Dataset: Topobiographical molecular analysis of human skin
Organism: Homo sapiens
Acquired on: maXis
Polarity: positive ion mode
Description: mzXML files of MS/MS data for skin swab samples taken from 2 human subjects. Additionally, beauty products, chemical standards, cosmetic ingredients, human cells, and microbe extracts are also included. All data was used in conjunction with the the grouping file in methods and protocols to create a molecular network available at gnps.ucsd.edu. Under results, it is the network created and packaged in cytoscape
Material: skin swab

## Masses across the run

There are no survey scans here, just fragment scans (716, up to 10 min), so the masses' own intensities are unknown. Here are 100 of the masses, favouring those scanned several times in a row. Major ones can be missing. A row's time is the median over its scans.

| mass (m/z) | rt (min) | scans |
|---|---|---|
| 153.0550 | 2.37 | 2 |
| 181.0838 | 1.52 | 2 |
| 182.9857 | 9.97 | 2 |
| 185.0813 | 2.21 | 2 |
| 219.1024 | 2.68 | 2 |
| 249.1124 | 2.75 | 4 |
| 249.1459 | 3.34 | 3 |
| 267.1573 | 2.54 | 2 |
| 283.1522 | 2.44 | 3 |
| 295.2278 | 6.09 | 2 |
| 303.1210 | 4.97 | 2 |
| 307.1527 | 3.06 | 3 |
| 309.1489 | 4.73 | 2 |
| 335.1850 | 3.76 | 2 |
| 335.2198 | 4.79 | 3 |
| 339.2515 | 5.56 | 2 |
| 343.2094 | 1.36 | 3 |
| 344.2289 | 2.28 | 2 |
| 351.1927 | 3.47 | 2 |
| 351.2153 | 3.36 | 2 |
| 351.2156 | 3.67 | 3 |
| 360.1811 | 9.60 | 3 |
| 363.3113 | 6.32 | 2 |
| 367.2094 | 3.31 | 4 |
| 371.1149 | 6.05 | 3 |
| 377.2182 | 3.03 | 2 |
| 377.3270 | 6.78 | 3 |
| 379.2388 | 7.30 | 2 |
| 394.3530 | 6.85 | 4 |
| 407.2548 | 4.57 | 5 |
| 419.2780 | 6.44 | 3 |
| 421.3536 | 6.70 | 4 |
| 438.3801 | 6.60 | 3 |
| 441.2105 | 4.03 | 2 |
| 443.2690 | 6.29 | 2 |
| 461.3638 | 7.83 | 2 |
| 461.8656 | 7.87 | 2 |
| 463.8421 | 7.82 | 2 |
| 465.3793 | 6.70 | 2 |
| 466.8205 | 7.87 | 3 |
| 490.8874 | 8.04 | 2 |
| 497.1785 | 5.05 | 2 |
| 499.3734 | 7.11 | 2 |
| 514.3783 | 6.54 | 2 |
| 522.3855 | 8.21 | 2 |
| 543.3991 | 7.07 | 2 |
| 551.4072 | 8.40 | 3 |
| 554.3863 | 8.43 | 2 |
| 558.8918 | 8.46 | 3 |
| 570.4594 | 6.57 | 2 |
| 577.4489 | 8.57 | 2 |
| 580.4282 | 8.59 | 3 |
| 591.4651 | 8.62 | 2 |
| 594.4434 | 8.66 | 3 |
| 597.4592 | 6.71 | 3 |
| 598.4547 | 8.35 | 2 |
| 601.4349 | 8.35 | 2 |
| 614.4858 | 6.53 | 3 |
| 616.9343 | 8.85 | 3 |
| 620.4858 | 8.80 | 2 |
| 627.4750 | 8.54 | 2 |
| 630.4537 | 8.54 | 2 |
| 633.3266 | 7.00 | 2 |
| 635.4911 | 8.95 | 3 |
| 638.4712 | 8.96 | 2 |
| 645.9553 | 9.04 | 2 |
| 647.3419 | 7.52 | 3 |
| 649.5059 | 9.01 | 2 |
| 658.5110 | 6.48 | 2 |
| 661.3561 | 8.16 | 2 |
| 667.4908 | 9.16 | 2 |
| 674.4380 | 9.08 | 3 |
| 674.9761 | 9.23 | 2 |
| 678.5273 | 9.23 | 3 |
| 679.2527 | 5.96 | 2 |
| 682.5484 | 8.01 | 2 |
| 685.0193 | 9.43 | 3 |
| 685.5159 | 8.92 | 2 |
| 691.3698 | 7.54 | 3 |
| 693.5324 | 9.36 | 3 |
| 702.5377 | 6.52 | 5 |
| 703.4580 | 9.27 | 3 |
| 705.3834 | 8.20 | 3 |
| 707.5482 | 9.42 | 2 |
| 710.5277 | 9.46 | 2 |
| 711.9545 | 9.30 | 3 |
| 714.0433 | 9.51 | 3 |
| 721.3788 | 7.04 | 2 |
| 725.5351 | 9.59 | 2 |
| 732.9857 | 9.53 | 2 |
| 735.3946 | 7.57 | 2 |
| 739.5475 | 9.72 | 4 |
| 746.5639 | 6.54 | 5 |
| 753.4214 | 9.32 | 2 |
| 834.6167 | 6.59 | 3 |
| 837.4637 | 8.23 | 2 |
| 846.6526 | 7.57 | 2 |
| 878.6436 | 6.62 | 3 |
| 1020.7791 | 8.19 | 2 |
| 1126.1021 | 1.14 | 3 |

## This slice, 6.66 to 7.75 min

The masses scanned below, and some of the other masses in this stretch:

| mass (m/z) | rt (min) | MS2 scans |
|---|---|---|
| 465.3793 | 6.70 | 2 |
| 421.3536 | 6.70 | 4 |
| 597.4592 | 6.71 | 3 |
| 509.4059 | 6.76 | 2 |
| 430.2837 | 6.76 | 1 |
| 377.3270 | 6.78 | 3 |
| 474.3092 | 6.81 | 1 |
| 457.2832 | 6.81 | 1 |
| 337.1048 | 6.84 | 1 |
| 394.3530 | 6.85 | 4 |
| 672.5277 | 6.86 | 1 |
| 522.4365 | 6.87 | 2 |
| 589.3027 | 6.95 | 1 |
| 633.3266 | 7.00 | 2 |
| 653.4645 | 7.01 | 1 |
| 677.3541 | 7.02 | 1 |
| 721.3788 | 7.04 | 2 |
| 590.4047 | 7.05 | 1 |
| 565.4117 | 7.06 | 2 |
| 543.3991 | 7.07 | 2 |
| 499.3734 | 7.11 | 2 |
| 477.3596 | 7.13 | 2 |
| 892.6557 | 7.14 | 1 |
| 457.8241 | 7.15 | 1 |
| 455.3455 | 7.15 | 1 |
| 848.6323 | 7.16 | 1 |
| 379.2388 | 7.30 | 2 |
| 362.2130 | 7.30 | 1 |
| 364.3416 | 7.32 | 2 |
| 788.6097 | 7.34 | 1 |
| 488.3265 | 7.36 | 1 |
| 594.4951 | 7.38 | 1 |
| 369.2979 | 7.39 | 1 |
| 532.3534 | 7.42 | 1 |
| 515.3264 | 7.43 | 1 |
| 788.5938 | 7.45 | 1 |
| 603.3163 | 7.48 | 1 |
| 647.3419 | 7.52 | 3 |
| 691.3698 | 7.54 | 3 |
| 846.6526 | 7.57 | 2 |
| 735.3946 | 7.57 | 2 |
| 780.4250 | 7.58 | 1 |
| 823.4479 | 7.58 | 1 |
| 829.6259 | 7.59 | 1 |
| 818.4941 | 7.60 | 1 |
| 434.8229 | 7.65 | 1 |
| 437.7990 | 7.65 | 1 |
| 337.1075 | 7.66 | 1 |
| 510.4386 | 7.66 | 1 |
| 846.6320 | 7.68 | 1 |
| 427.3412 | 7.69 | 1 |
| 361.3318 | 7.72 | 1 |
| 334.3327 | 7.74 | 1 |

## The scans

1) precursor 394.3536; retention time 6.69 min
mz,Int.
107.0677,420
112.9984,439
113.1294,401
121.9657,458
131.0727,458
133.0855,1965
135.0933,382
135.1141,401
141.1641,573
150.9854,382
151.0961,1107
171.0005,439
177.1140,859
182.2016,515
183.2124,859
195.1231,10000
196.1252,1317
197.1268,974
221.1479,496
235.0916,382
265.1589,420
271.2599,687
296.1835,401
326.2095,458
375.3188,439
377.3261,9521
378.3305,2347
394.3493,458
Ion C21H48NO5+, likely [M+NH4]+ of C21H44O5; structure open. Confidence 0.77.
Structure candidates for C21H44O5 [M+NH4]+, most likely first:
2-[2-[2-(2-tridecoxyethoxy)ethoxy]ethoxy]ethanol, CCCCCCCCCCCCCOCCOCCOCCOCCO 0.10
something else 0.90
Fragment ions:
394.3493: precursor
377.3261: C21H45O5+ loss of NH3
195.1231: C8H19O5+
151.0961: C6H15O4+
141.1641: C10H21+

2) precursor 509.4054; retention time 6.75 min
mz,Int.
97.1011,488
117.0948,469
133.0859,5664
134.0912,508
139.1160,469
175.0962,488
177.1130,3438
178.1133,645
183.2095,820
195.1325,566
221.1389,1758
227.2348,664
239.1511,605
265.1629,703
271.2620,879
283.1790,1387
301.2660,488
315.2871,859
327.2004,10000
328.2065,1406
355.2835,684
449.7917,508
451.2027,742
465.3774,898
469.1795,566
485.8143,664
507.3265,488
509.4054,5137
Ion C27H57O8+, likely [M+H]+ of C27H56O8; structure open. A better scan would help confirm this. Confidence 0.78.
Structure candidates for C27H56O8 [M+H]+, most likely first:
CCCCCCCCCCCCCOCCOCCOCCOCCOCCOCCOCCO 0.20
CC(C)CCCCCCCCCCOCCOCCOCCOCCOCCOCCOCCO 0.08
something else 0.72
Fragment ions:
509.4054: precursor
465.3774: C25H53O7+ loss of C2H4O
327.2004: C14H31O8+
315.2871: C19H39O3+
271.2620: C17H35O2+
265.1629: C12H25O6+
227.2348: C15H31O+
183.2095: C13H27+
175.0962: C8H15O4+
97.1011: C7H13+

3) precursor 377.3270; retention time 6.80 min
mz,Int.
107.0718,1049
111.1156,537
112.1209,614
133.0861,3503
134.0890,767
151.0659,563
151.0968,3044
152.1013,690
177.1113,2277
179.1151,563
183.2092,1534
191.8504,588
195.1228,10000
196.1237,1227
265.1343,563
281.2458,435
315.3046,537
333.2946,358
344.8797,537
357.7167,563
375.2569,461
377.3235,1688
Appears at about the same time as scan 1, and the two masses fit one molecule, C21H44O5, as [M+NH4]+ there and [M+H]+ here. [M+H]+ of C21H44O5; a weak lead is 2-[2-[2-(2-tridecoxyethoxy)ethoxy]ethoxy]ethanol, CCCCCCCCCCCCCOCCOCCOCCOCCO or something close to it. Confidence 0.53. Class: Organooxygen compounds.
Fragment ions:
377.3235: precursor
281.2458: C18H33O2+
195.1228: C8H19O5+
183.2092: C13H27+
151.0968: C6H15O4+
111.1156: C8H15+

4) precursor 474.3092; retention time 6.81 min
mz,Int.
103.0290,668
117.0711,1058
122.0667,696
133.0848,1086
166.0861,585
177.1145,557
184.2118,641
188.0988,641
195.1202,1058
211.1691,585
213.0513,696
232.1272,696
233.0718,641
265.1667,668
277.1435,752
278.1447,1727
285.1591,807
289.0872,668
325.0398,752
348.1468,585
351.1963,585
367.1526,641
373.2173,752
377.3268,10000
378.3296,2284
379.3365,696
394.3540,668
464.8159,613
Ion C21H48NO8S+, likely [M+NH4]+ of C21H44O8S; structure open. A better scan would help confirm this. Confidence 0.73.
Structure candidates for C21H44O8S [M+NH4]+, most likely first:
CCCCCCCCCCCCCOCCOCCOCCOCCOS(=O)(=O)O 0.37
something else 0.63
Fragment ions:
377.3268: C21H45O5+ loss of H3NO3S
211.1691: C13H23O2+
166.0861: C9H12NO2+
133.0848: C6H13O3+

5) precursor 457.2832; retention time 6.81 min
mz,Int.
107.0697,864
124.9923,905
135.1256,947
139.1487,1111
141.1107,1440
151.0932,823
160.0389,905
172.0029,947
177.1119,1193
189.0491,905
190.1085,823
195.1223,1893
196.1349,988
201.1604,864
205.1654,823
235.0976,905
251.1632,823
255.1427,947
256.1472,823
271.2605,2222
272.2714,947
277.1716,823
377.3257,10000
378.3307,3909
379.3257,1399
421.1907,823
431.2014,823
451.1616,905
Comes out with scan 4, and the two masses fit one molecule, C21H44O8S, as [M+NH4]+ there and [M+H]+ here. [M+H]+ of C21H44O8S; a weak lead is CCCCCCCCCCCCCOCCOCCOCCOCCOS(=O)(=O)O or something close to it. Confidence 0.51. Class: Organic sulfuric acids and derivatives. A better scan would help confirm this.
Fragment ions:
377.3257: C21H45O5+ loss of SO3
271.2605: C17H35O2+
255.1427: C10H23O7+
201.1604: C15H21+
195.1223: C8H19O5+
177.1119: C8H17O4+
139.1487: C10H19+
107.0697: C4H11O3+

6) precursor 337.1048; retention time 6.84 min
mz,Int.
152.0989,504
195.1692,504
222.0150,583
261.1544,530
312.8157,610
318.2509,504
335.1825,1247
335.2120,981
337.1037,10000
Best ion formula, uncertain: C20H17O5+. Possibly formed in the source.

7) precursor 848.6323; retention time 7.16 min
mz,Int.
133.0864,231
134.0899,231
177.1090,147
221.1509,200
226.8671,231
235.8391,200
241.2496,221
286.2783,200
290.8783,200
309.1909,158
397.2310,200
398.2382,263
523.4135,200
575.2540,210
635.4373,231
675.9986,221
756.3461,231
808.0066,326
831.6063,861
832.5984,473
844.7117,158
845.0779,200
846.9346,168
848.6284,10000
The ion is C42H90NO15+. A better scan would help confirm this.

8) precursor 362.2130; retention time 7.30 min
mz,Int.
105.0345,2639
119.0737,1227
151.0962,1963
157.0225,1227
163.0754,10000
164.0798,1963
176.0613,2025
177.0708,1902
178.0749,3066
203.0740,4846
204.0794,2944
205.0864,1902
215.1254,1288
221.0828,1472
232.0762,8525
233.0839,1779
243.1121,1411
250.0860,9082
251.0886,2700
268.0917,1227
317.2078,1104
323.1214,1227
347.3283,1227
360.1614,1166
Likely Octocrylene, CCCCC(CC)COC(=O)C(C#N)=C(c1ccccc1)c1ccccc1 or a close isomer (C24H27NO2, [M+H]+). A better scan would help confirm this. Confidence 0.73.
Structure candidates for C24H27NO2 [M+H]+, most likely first:
Octocrylene, CCCCC(CC)COC(=O)C(C#N)=C(c1ccccc1)c1ccccc1 0.42
something else 0.58
Fragment ions:
250.0860: C16H12NO2+
232.0762: C16H10NO+
204.0794: C15H10N+
177.0708: C14H9+
163.0754: C10H11O2+
105.0345: C7H5O+

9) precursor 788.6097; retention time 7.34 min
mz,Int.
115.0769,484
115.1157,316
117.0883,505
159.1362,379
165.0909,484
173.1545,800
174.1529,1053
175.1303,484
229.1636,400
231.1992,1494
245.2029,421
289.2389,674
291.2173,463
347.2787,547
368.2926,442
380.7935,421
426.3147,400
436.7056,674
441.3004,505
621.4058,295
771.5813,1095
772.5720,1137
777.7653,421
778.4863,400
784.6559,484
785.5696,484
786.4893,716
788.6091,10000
Best ion formula, uncertain: C40H86NO13+. Confidence 0.58.
Structure candidates for C40H82O13 [M+NH4]+, most likely first:
CCCCOCC(C)OCC(C)OCC(C)OCC(C)OCC(C)OCC(C)OCC(C)OCC(C)OCC(C)OCC(C)OCC(C)OCC(C)O 0.14
something else 0.86
Fragment ions:
788.6091: precursor
772.5720: C39H82NO13+ loss of CH4
771.5813: C40H83O13+ loss of NH3
441.3004: C21H45O9+
368.2926: C25H38NO+
347.2787: C19H39O5+
175.1303: C9H19O3+
173.1545: C10H21O2+
165.0909: C10H13O2+
159.1362: C9H19O2+

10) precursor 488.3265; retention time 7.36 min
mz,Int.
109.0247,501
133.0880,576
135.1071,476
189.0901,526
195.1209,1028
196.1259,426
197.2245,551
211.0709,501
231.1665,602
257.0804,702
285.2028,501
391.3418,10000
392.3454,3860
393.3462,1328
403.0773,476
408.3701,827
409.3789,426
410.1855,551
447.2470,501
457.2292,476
[M+NH4]+ of C22H46O8S; a weak lead is CCCCCCCCCCCCCCOCCOCCOCCOCCOS(=O)(=O)O or something close to it. Confidence 0.60. Class: Organic sulfuric acids and derivatives.
Fragment ions:
391.3418: C22H47O5+ loss of H3NO3S
197.2245: C14H29+
189.0901: C12H13O2+

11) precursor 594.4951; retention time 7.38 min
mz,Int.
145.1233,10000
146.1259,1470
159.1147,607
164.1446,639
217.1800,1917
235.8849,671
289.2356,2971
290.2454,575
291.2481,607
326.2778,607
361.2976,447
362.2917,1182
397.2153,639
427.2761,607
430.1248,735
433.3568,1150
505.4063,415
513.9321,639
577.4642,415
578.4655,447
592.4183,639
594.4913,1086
Ion C32H68NO8+, likely [M+NH4]+ of C32H64O8; structure open. Confidence 0.87. Class: Organooxygen compounds.
Structure candidates for C32H64O8 [M+NH4]+, most likely first:
1,6,11,16,21,26,31,36-octaoxacyclotetracontane, C1CCOCCCCOCCCCOCCCCOCCCCOCCCCOCCCCOCCCCOC1 0.38
something else 0.62
Fragment ions:
594.4913: precursor
578.4655: C31H64NO8+ loss of CH4
577.4642: C32H65O8+ loss of NH3
505.4063: C28H57O7+ loss of C4H11NO
362.2917: C19H40NO5+
291.2481: C16H35O4+
290.2454: C19H32NO+
289.2356: C16H33O4+
217.1800: C12H25O3+
159.1147: C12H15+
145.1233: C8H17O2+

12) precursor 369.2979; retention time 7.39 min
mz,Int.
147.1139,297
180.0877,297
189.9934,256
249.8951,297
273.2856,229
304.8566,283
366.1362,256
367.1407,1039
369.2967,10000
Best ion formula, uncertain: C22H41O4+. A better scan would help confirm this.

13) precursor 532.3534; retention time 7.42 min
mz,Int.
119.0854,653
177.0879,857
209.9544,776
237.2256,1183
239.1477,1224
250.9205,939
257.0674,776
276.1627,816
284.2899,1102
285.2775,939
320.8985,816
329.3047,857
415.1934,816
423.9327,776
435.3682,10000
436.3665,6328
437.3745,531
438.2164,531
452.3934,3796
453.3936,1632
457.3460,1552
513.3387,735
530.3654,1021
Best ion formula, uncertain: C24H54NO9S+. A better scan would help confirm this.

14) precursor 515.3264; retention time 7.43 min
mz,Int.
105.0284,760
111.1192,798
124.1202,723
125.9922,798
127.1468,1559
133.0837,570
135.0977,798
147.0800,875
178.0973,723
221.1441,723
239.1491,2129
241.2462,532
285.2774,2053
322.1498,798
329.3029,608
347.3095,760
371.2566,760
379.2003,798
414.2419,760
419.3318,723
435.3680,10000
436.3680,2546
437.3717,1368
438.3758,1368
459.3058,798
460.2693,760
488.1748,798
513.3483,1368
[M+H]+ of C24H50O9S; a weak lead is CCCCCCCCCCCCCCOCCOCCOCCOCCOCCOS(=O)(=O)O or something close to it. Confidence 0.55. Class: Organic sulfuric acids and derivatives. A better scan would help confirm this.
Fragment ions:
435.3680: C24H51O6+ loss of SO3
419.3318: C23H47O6+ loss of CH4O3S
371.2566: C21H39O3S+
347.3095: C20H43O4+
329.3029: C20H41O3+
285.2774: C18H37O2+
239.1491: C10H23O6+
147.0800: C10H11O+
133.0837: C6H13O3+
127.1468: C9H19+

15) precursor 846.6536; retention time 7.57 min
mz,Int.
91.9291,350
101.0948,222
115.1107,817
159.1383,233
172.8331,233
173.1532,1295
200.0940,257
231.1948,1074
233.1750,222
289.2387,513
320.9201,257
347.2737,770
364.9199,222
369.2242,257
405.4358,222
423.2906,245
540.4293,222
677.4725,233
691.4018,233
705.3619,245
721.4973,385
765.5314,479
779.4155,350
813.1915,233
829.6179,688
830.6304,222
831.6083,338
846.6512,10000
Best ion formula, uncertain: C43H92NO14+. A better scan would help confirm this. Confidence 0.65.
Fragment ions:
846.6512: precursor
829.6179: C43H89O14+ loss of NH3
369.2242: C20H33O6+
233.1750: C12H25O4+
231.1948: C13H27O3+
173.1532: C10H21O2+
159.1383: C9H19O2+
115.1107: C7H15O+
101.0948: C6H13O+

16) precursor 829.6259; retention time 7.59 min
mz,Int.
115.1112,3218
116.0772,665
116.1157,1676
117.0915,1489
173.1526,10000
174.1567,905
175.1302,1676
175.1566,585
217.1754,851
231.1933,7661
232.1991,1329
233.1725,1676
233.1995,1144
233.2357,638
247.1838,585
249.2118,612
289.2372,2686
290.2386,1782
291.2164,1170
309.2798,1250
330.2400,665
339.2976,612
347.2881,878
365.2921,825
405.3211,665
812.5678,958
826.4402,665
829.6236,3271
Ion C43H89O14+, likely [M+H]+ of C43H88O14; structure open. Confidence 0.88. Class: Organooxygen compounds.
Structure candidates for C43H88O14 [M+H]+, most likely first:
CCCCOC(C)COC(C)COC(C)COC(C)COC(C)COC(C)COC(C)COC(C)COC(C)COC(C)COC(C)COC(C)COC(C)CO 0.18
CCCCOCC(C)OCC(C)OCC(C)OCC(C)OCC(C)OCC(C)OCC(C)OCC(C)OCC(C)OCC(C)OCC(C)OCC(C)OCC(C)O (in silico) 0.08
CCCCOCCCOCCCOCCCOCCCOCCCOCCCOCCCOCCCOCCCOCCCOCCCOCCCOCCCO 0.05
something else 0.69
Fragment ions:
829.6236: precursor
405.3211: C22H45O6+
365.2921: C19H41O6+
309.2798: C20H37O2+
291.2164: C15H31O5+
289.2372: C16H33O4+
233.1725: C12H25O4+
231.1933: C13H27O3+
175.1302: C9H19O3+
173.1526: C10H21O2+
117.0915: C6H13O2+
115.1112: C7H15O+

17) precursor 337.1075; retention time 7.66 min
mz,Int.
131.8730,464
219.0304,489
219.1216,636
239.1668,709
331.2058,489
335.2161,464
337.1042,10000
Best ion formula, uncertain: C18H18NaO5+. This ion alone may not settle the call.

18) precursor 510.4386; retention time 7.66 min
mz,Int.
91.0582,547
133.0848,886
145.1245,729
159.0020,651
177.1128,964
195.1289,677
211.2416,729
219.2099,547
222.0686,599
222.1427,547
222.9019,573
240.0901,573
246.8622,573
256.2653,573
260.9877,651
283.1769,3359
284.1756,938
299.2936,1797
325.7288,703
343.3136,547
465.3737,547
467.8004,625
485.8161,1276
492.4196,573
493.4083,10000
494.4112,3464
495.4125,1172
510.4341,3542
The ion is C27H60NO7+. A better scan would help confirm this.

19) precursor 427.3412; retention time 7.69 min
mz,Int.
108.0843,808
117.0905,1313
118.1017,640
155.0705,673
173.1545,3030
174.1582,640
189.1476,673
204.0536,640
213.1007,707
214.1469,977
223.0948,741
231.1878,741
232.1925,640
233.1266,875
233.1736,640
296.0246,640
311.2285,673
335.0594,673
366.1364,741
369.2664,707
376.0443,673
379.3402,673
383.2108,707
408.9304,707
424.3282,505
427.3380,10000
Best ion formula, uncertain: C23H48NaO5+. This ion alone may not settle the call.

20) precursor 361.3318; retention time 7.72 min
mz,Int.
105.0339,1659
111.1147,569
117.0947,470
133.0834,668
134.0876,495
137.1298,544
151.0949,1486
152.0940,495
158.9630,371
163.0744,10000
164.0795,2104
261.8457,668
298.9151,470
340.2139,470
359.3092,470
The ion is C21H45O4+. This ion alone may not settle the call.

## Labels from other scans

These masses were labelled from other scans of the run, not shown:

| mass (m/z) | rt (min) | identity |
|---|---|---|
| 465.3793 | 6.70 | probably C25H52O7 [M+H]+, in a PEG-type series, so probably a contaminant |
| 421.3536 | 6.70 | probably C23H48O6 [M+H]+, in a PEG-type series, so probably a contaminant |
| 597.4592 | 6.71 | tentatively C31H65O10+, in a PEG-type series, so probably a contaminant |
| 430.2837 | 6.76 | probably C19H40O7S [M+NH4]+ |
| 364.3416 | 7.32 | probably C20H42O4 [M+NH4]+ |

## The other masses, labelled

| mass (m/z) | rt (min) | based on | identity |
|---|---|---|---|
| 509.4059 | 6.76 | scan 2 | probably C27H56O8 [M+H]+, in a PEG-type series, so probably a contaminant |
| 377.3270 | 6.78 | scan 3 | tentatively 2-[2-[2-(2-tridecoxyethoxy)ethoxy]ethoxy]ethanol or an isomer, C21H44O5 [M+H]+, usually a lab contaminant |
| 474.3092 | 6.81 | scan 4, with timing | probably [M+NH4]+ of the molecule that gives 457.2832 (tentatively CCCCCCCCCCCCCOCCOCCOCCOCCOS(=O)(=O)O or an isomer), usually a lab contaminant |
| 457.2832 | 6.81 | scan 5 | tentatively CCCCCCCCCCCCCOCCOCCOCCOCCOS(=O)(=O)O or an isomer, C21H44O8S [M+H]+, usually a lab contaminant |
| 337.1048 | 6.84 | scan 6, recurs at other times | tentatively C20H17O5+ (perhaps background, or a peak's tail) |
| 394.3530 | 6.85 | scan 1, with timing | probably [M+NH4]+ of the molecule that gives 377.3270 (C21H44O5), usually a lab contaminant |
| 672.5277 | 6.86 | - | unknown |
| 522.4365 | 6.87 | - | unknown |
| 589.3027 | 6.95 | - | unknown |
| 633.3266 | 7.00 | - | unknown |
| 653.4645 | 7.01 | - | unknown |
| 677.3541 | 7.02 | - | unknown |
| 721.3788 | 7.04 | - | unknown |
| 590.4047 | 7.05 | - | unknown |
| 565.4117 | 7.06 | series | likely a PEG-type polymer or detergent, one of a series 44.026 Da apart in neutral mass |
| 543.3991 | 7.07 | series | likely a PEG-type polymer or detergent, one of a series 44.026 Da apart in neutral mass |
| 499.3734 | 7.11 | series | likely a PEG-type polymer or detergent, one of a series 44.026 Da apart in neutral mass |
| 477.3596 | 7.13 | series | likely a PEG-type polymer or detergent, one of a series 44.026 Da apart in neutral mass |
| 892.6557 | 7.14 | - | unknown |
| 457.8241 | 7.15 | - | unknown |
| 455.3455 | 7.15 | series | likely a PEG-type polymer or detergent, one of a series 44.026 Da apart in neutral mass |
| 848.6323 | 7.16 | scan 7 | probably C42H90NO15+ |
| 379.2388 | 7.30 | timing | probably [M+NH4]+ of the molecule that gives 362.2130 (likely Octocrylene or an isomer), usually a lab contaminant |
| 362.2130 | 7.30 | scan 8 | likely Octocrylene or an isomer, C24H27NO2 [M+H]+, usually a lab contaminant |
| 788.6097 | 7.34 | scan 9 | tentatively C40H86NO13+ |
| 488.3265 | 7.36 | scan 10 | tentatively CCCCCCCCCCCCCCOCCOCCOCCOCCOS(=O)(=O)O or an isomer, C22H46O8S [M+NH4]+, usually a lab contaminant |
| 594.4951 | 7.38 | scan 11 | probably C32H64O8 [M+NH4]+ |
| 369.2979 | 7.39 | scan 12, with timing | tentatively C22H41O4+, though it may just be [M+Na]+ of the molecule that gives 364.3416 (C20H42O4) |
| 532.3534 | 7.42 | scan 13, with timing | probably [M+NH4]+ of the molecule that gives 515.3264 (tentatively CCCCCCCCCCCCCCOCCOCCOCCOCCOCCOS(=O)(=O)O or an isomer), usually a lab contaminant |
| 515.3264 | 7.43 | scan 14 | tentatively CCCCCCCCCCCCCCOCCOCCOCCOCCOCCOS(=O)(=O)O or an isomer, C24H50O9S [M+H]+, usually a lab contaminant |
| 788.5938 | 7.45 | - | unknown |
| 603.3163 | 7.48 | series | likely a PEG-type polymer or detergent, one of a series 44.026 Da apart in neutral mass |
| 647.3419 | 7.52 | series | likely a PEG-type polymer or detergent, one of a series 44.026 Da apart in neutral mass |
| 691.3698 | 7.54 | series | likely a PEG-type polymer or detergent, one of a series 44.026 Da apart in neutral mass |
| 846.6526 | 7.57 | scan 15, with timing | probably [M+NH4]+ of the molecule that gives 829.6259 (C43H88O14) |
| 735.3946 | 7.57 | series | likely a PEG-type polymer or detergent, one of a series 44.026 Da apart in neutral mass |
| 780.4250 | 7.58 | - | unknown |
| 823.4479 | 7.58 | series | likely a PEG-type polymer or detergent, one of a series 44.026 Da apart in neutral mass |
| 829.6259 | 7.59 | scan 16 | probably C43H88O14 [M+H]+ |
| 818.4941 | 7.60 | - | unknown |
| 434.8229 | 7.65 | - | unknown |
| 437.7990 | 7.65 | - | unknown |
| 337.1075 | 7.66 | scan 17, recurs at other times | tentatively C18H18NaO5+ (perhaps background, or a peak's tail) |
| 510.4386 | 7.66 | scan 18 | probably C27H60NO7+ |
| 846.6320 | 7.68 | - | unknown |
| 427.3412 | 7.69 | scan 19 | tentatively C23H48NaO5+ |
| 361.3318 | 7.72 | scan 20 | probably C21H45O4+ |
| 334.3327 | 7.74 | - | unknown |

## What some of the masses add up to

- At 6.78 min, 2 masses probably come from one molecule, tentatively 2-[2-[2-(2-tridecoxyethoxy)ethoxy]ethoxy]ethanol or an isomer (C21H44O5), usually a lab contaminant: 377.3270 [M+H]+ and 394.3530 [M+NH4]+.
- At 6.81 min, 2 masses probably come from one molecule, tentatively CCCCCCCCCCCCCOCCOCCOCCOCCOS(=O)(=O)O or an isomer (C21H44O8S), usually a lab contaminant: 457.2832 [M+H]+ and 474.3092 [M+NH4]+.
- At 7.30 min, 2 masses probably come from one molecule, likely Octocrylene or an isomer (C24H27NO2), usually a lab contaminant: 362.2130 [M+H]+ and 379.2388 [M+NH4]+.
- At 7.43 min, 2 masses probably come from one molecule, tentatively CCCCCCCCCCCCCCOCCOCCOCCOCCOCCOS(=O)(=O)O or an isomer (C24H50O9S), usually a lab contaminant: 515.3264 [M+H]+ and 532.3534 [M+NH4]+.
- At 7.59 min, 2 masses probably come from one molecule, C43H88O14: 829.6259 [M+H]+ and 846.6526 [M+NH4]+.